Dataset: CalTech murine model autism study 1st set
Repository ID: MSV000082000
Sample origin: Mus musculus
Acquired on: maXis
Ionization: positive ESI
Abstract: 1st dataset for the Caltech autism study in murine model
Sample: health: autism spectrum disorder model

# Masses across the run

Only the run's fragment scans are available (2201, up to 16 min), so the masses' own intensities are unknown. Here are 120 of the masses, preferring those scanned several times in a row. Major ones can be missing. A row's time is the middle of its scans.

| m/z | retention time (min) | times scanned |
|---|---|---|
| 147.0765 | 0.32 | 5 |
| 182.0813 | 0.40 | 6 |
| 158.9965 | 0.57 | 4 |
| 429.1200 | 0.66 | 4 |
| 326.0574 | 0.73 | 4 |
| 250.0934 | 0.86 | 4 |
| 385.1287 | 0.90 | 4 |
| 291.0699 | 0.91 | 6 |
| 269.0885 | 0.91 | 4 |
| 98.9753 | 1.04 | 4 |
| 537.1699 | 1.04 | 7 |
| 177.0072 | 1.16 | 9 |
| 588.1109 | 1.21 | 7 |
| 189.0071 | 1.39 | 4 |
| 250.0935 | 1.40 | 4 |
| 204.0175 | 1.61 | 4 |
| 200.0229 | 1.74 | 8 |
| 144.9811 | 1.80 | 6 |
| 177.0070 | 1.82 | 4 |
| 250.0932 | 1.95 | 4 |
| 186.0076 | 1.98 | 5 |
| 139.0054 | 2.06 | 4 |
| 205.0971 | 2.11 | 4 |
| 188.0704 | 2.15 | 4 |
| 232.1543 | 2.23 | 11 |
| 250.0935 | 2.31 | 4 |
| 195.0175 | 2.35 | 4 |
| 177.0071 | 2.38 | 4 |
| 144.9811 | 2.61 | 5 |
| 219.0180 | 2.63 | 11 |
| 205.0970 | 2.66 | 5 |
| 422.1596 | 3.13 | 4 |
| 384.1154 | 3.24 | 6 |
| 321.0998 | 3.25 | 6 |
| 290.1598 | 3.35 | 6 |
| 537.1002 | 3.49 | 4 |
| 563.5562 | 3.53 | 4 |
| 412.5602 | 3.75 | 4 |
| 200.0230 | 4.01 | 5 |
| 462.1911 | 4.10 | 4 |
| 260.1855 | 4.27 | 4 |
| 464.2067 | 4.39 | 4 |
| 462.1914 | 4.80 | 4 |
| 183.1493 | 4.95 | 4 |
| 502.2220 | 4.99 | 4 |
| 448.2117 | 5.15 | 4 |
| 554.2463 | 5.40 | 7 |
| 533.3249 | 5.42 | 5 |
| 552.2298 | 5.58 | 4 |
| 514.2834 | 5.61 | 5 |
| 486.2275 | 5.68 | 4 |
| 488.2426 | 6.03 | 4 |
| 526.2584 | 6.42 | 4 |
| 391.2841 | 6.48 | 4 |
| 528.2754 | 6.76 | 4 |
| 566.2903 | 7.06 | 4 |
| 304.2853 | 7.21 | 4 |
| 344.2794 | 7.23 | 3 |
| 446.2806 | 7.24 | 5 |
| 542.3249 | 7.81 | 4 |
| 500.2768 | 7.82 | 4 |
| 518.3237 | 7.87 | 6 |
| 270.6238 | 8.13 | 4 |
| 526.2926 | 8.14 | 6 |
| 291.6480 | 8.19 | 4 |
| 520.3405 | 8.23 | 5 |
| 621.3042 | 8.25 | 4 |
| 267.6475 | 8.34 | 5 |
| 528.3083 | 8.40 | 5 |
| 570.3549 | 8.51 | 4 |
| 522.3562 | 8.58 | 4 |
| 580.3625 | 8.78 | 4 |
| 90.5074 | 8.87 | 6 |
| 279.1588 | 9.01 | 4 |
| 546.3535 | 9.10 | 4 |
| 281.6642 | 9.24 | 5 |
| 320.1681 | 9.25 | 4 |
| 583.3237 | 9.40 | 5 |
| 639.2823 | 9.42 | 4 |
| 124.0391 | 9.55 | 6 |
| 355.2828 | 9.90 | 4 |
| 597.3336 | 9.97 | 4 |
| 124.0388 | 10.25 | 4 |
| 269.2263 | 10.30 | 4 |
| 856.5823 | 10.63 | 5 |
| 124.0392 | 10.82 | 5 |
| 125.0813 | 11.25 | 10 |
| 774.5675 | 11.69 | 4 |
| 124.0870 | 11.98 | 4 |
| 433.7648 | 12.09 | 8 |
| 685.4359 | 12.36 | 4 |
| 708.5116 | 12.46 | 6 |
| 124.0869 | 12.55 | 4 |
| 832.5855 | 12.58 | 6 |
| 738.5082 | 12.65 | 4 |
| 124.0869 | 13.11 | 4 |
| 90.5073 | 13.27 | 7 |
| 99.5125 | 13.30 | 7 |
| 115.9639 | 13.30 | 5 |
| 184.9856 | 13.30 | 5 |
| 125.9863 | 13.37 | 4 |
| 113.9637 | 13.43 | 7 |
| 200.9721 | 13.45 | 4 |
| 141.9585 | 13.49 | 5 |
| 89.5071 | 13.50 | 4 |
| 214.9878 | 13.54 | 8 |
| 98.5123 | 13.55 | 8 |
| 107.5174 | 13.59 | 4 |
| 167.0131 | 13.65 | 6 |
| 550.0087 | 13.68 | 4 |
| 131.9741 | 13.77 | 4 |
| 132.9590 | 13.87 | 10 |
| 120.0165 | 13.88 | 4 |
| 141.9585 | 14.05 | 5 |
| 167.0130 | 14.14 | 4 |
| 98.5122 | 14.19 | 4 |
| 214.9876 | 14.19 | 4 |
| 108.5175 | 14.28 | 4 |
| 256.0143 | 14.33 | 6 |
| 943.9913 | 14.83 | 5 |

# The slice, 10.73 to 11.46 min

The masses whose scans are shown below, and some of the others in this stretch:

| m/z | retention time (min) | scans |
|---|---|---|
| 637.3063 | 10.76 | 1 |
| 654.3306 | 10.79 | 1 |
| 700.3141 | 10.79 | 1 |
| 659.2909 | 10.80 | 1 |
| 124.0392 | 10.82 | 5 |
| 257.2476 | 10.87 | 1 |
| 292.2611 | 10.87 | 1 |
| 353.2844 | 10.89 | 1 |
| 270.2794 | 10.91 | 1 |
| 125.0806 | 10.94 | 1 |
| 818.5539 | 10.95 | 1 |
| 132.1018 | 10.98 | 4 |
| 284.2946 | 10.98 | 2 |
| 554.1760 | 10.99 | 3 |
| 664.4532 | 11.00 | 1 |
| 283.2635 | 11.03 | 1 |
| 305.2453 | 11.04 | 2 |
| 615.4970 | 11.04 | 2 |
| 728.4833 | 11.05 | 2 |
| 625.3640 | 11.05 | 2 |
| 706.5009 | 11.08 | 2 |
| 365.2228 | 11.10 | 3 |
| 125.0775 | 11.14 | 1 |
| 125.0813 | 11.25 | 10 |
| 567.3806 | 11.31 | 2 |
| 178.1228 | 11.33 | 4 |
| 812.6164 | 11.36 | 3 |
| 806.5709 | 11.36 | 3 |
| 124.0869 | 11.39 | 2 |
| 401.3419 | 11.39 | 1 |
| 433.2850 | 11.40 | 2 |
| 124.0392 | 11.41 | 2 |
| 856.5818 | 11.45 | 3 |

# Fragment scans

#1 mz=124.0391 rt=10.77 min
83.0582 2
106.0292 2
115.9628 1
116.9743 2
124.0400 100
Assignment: Likely formula C6H5NO2 ([M+H]+, ion C6H6NO2+).

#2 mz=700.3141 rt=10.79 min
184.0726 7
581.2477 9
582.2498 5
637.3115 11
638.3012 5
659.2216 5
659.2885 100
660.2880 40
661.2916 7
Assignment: No confident formula. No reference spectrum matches.

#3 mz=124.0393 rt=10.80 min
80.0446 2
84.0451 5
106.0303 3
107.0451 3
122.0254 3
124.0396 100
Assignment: Likely formula C6H5NO2 ([M+H]+, ion C6H6NO2+).

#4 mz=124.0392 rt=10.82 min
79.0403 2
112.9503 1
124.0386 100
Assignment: Tentatively nicotinic acid, O=C(O)c1cccnc1 (C6H5NO2, [M+H]+). This scan alone may not settle the call. Estimated probability 0.51.
Peaks:
m/z 124.0386 C6H6NO2+ precursor
m/z 79.0403 C5H5N+•
Possible structures for C6H5NO2 [M+H]+ (probability):
nicotinic acid, O=C(O)c1cccnc1: 51%
Picolinic acid, O=C(O)c1ccccn1: 12%
Isonicotinic acid, O=C(O)c1ccncc1: 6%
none of these: 31%

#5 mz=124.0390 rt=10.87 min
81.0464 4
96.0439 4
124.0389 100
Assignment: Likely formula C6H5NO2 ([M+H]+, ion C6H6NO2+). This scan alone may not settle the call. Estimated probability 0.89.
Peaks:
m/z 124.0389 C6H6NO2+ precursor
m/z 96.0439 C5H6NO+

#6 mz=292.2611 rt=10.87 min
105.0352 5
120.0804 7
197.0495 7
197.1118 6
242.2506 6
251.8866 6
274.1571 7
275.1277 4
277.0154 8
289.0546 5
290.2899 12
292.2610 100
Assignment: Ion formula probably C17H35NNaO+. This ion alone may not settle the call.

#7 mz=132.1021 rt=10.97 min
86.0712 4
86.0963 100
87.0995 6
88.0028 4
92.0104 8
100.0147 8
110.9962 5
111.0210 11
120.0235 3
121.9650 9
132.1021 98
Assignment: [M+H]+ of C6H13NO2; a weak lead is Leucine, CC(C)CC(N)C(=O)O or something close to it. Estimated probability 0.58. Likely class: Carboxylic acids and derivatives. This scan alone may not settle the call.
Peaks:
m/z 132.1021 C6H14NO2+ precursor
m/z 86.0963 C5H12N+

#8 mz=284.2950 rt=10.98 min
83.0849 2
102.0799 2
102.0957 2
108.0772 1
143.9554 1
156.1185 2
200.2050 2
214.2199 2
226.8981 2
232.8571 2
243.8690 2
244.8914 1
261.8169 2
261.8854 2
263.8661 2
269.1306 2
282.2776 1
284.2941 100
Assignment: Ion formula probably C18H38NO+.

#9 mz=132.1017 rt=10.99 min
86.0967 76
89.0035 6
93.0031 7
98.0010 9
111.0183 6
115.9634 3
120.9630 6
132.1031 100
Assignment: Mass differences fit CH2O2 to 86.0967. Formula candidates: C6H14NO2+ 0.35. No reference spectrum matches.

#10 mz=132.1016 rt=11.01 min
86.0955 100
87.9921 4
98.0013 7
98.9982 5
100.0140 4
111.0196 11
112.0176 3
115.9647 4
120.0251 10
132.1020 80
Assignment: Likely formula C6H13NO2 ([M+H]+, ion C6H14NO2+). This scan alone may not settle the call. Estimated probability 0.93.
Peaks:
m/z 132.1020 C6H14NO2+ precursor
m/z 86.0955 C5H12N+
Possible structures for C6H13NO2 [M+H]+ (probability):
Leucine, CC(C)CC(N)C(=O)O: 39%
Isoleucine, CCC(C)C(N)C(=O)O: 11%
none of these: 50%

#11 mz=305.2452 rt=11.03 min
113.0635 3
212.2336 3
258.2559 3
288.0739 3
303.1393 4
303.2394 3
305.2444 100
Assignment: Ion formula C18H34NaO2+; adduct and structure open. This ion alone may not settle the call.

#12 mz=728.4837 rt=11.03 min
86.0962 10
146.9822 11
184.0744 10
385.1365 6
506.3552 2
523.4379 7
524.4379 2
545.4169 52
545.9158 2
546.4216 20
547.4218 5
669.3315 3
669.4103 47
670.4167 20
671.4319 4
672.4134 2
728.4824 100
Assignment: Likely the lipid PC 29:1;O (C37H72NO9P, [M+Na]+). Estimated probability 0.82.
Peaks:
m/z 728.4824 C37H72NNaO9P+ precursor
m/z 669.4103 C34H63NaO9P+
m/z 146.9822 C2H5NaO4P+
m/z 86.0962 C5H12N+

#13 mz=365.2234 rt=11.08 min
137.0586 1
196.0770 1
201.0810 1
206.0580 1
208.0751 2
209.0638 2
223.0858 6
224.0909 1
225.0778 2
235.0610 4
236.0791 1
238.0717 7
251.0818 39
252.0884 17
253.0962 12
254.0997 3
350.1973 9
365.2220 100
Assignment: [M+H]+ of C23H28N2O2; a weak lead is 1-(methylamino)-4-(octylamino)anthracene-9,10-dione, CCCCCCCCNc1ccc(NC)c2c1C(=O)c1ccccc1C2=O or something close to it. Estimated probability 0.52. Likely class: Anthracenes.
Peaks:
m/z 365.2220 C23H29N2O2+ precursor
m/z 350.1973 C22H26N2O2+•
m/z 253.0962 C15H13N2O2+
m/z 252.0884 C15H12N2O2+•
m/z 251.0818 C15H11N2O2+
m/z 238.0717 C14H10N2O2+•
m/z 223.0858 C14H11N2O+
m/z 208.0751 C14H10NO+
Possible structures for C23H28N2O2 [M+H]+ (probability):
1-(methylamino)-4-(octylamino)anthracene-9,10-dione, CCCCCCCCNc1ccc(NC)c2c1C(=O)c1ccccc1C2=O: 23%
1-(2-ethylhexylamino)-4-(methylamino)anthracene-9,10-dione, CCCCC(CC)CNc1ccc(NC)c2c1C(=O)c1ccccc1C2=O: 20%
none of these: 57%

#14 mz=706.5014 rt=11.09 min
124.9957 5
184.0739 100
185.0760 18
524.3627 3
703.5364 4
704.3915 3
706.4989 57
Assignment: Appears at about the same time as scan 12, and the two masses fit one molecule, C37H72NO9P, as [M+Na]+ there and [M+H]+ here. A weak lead: PC 29:1;O, C37H72NO9P, [M+H]+. Estimated probability 0.58.

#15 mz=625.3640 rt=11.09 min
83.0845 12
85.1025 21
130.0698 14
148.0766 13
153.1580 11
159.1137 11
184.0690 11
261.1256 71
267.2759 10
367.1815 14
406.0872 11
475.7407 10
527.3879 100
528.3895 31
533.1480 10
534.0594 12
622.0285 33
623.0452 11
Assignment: Mass differences fit H3PO4 to 527.3879. No confident formula. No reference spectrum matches.

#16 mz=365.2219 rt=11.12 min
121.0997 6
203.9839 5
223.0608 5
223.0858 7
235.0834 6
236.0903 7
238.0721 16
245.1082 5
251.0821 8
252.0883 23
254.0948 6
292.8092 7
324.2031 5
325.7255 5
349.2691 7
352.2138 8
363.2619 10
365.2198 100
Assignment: Likely formula C23H28N2O2 ([M+H]+, ion C23H29N2O2+).

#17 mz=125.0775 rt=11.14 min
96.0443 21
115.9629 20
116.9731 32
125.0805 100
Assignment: Likely inorganic or metal-containing ion. This scan alone may not settle the call. Estimated probability 0.60.

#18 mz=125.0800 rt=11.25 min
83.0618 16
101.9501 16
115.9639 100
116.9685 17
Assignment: Likely inorganic or metal-containing ion. This scan alone may not settle the call. Estimated probability 0.56.

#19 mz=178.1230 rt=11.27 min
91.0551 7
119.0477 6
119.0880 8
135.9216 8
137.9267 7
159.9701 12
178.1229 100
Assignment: Ion formula probably C11H16NO+.

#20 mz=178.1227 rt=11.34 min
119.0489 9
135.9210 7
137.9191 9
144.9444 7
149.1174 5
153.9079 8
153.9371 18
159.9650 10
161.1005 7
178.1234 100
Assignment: Ion formula probably C11H16NO+.

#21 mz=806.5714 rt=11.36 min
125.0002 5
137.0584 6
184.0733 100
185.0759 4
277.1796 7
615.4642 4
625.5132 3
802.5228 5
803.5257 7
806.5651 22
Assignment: Likely the lipid PC 38:6 (C46H80NO8P, [M+H]+). Estimated probability 0.71.
Peaks:
m/z 806.5651 C46H81NO8P+ precursor
m/z 277.1796 C17H25O3+
m/z 184.0733 C5H15NO4P+
m/z 137.0584 C8H9O2+
m/z 125.0002 C2H6O4P+

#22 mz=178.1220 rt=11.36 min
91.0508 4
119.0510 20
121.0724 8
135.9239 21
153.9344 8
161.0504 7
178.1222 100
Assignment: Ion formula C11H16NO+; adduct and structure open. This scan alone may not settle the call.

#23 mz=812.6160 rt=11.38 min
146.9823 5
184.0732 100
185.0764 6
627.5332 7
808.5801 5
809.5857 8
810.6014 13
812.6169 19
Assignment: Likely formula C46H86NO8P ([M+H]+, ion C46H87NO8P+). Estimated probability 0.97. Likely class: Glycerophospholipids.
Peaks:
m/z 812.6169 C46H87NO8P+ precursor
m/z 627.5332 C41H71O4+
m/z 184.0732 C5H15NO4P+

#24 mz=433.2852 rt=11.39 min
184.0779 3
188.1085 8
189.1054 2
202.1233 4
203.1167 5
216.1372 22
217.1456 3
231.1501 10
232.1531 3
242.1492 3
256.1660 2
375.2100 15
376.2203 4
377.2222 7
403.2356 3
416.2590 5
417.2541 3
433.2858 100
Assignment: Tentatively CCOc1ccc2c(c1)C(C)=CC(C)(C)N2c1cc(OCC)cc2c1NC(C)(C)C=C2C (C28H36N2O2, [M+H]+). Estimated probability 0.66.
Peaks:
m/z 433.2858 C28H37N2O2+ precursor
m/z 417.2541 C27H33N2O2+
m/z 416.2590 C28H34NO2+
m/z 403.2356 C26H31N2O2+
m/z 377.2222 C24H29N2O2+
m/z 231.1501 C14H19N2O+
m/z 217.1456 C14H19NO+•
m/z 216.1372 C14H18NO+
m/z 203.1167 C12H15N2O+
m/z 202.1233 C13H16NO+
Possible structures for C28H36N2O2 [M+H]+ (probability):
CCOc1ccc2c(c1)C(C)=CC(C)(C)N2c1cc(OCC)cc2c1NC(C)(C)C=C2C: 66%
none of these: 34%

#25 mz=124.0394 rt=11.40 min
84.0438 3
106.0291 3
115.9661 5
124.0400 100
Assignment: Likely formula C6H5NO2 ([M+H]+, ion C6H6NO2+). Estimated probability 0.75.
Peaks:
m/z 124.0400 C6H6NO2+ precursor
m/z 106.0291 C6H4NO+
Possible structures for C6H5NO2 [M+H]+ (probability):
nicotinic acid, O=C(O)c1cccnc1: 26%
Picolinic acid, O=C(O)c1ccccn1: 4%
none of these: 70%

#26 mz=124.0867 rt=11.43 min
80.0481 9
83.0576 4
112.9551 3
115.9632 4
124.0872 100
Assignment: Ion formula C6H10N3+; adduct and structure open.

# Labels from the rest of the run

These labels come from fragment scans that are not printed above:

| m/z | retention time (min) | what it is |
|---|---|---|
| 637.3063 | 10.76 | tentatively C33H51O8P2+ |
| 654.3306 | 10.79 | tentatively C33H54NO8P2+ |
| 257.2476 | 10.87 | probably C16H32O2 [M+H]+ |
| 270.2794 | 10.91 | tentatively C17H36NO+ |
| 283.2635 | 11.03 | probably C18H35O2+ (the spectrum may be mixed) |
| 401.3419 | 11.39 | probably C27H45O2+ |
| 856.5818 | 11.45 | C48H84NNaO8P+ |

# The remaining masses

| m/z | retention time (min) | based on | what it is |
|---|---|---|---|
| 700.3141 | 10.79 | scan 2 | unassigned |
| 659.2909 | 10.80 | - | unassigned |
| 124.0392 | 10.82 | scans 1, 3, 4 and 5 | tentatively nicotinic acid, C6H5NO2 [M+H]+ |
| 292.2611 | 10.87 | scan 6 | tentatively C17H35NNaO+ |
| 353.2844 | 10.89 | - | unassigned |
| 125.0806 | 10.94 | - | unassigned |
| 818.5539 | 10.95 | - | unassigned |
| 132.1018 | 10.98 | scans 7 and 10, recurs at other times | tentatively Leucine or an isomer, C6H13NO2 [M+H]+ (perhaps background, or a peak's tail) |
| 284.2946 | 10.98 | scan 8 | tentatively C18H38NO+ |
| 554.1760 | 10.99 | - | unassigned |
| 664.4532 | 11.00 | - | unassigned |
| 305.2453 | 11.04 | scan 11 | probably C18H34NaO2+ |
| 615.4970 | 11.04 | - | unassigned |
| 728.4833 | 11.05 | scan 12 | likely PC 29:1;O, C37H72NO9P [M+Na]+ |
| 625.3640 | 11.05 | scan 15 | unassigned |
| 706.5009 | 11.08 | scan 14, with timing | probably [M+H]+ of the molecule that gives 728.4833 (likely PC 29:1;O) |
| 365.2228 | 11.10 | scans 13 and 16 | tentatively 1-(methylamino)-4-(octylamino)anthracene-9,10-dione or an isomer, C23H28N2O2 [M+H]+, usually a lab contaminant |
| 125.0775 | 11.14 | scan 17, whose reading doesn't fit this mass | unassigned |
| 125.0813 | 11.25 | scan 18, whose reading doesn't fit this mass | unassigned |
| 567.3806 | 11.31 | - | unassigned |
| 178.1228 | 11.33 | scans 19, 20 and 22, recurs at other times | tentatively C11H16NO+ (perhaps background, or a peak's tail) |
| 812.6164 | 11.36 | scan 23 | probably C46H86NO8P [M+H]+ |
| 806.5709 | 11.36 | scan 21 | likely PC 38:6, C46H80NO8P [M+H]+ |
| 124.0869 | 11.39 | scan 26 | probably C6H10N3+ |
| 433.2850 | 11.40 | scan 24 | tentatively CCOc1ccc2c(c1)C(C)=CC(C)(C)N2c1cc(OCC)cc2c1NC(C)(C)C=C2C, C28H36N2O2 [M+H]+, usually a lab contaminant |
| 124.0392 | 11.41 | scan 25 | probably C6H5NO2 [M+H]+ |

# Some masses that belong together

- At 11.05 min, 2 masses probably come from one molecule, likely PC 29:1;O (C37H72NO9P): 728.4833 [M+Na]+ and 706.5009 [M+H]+.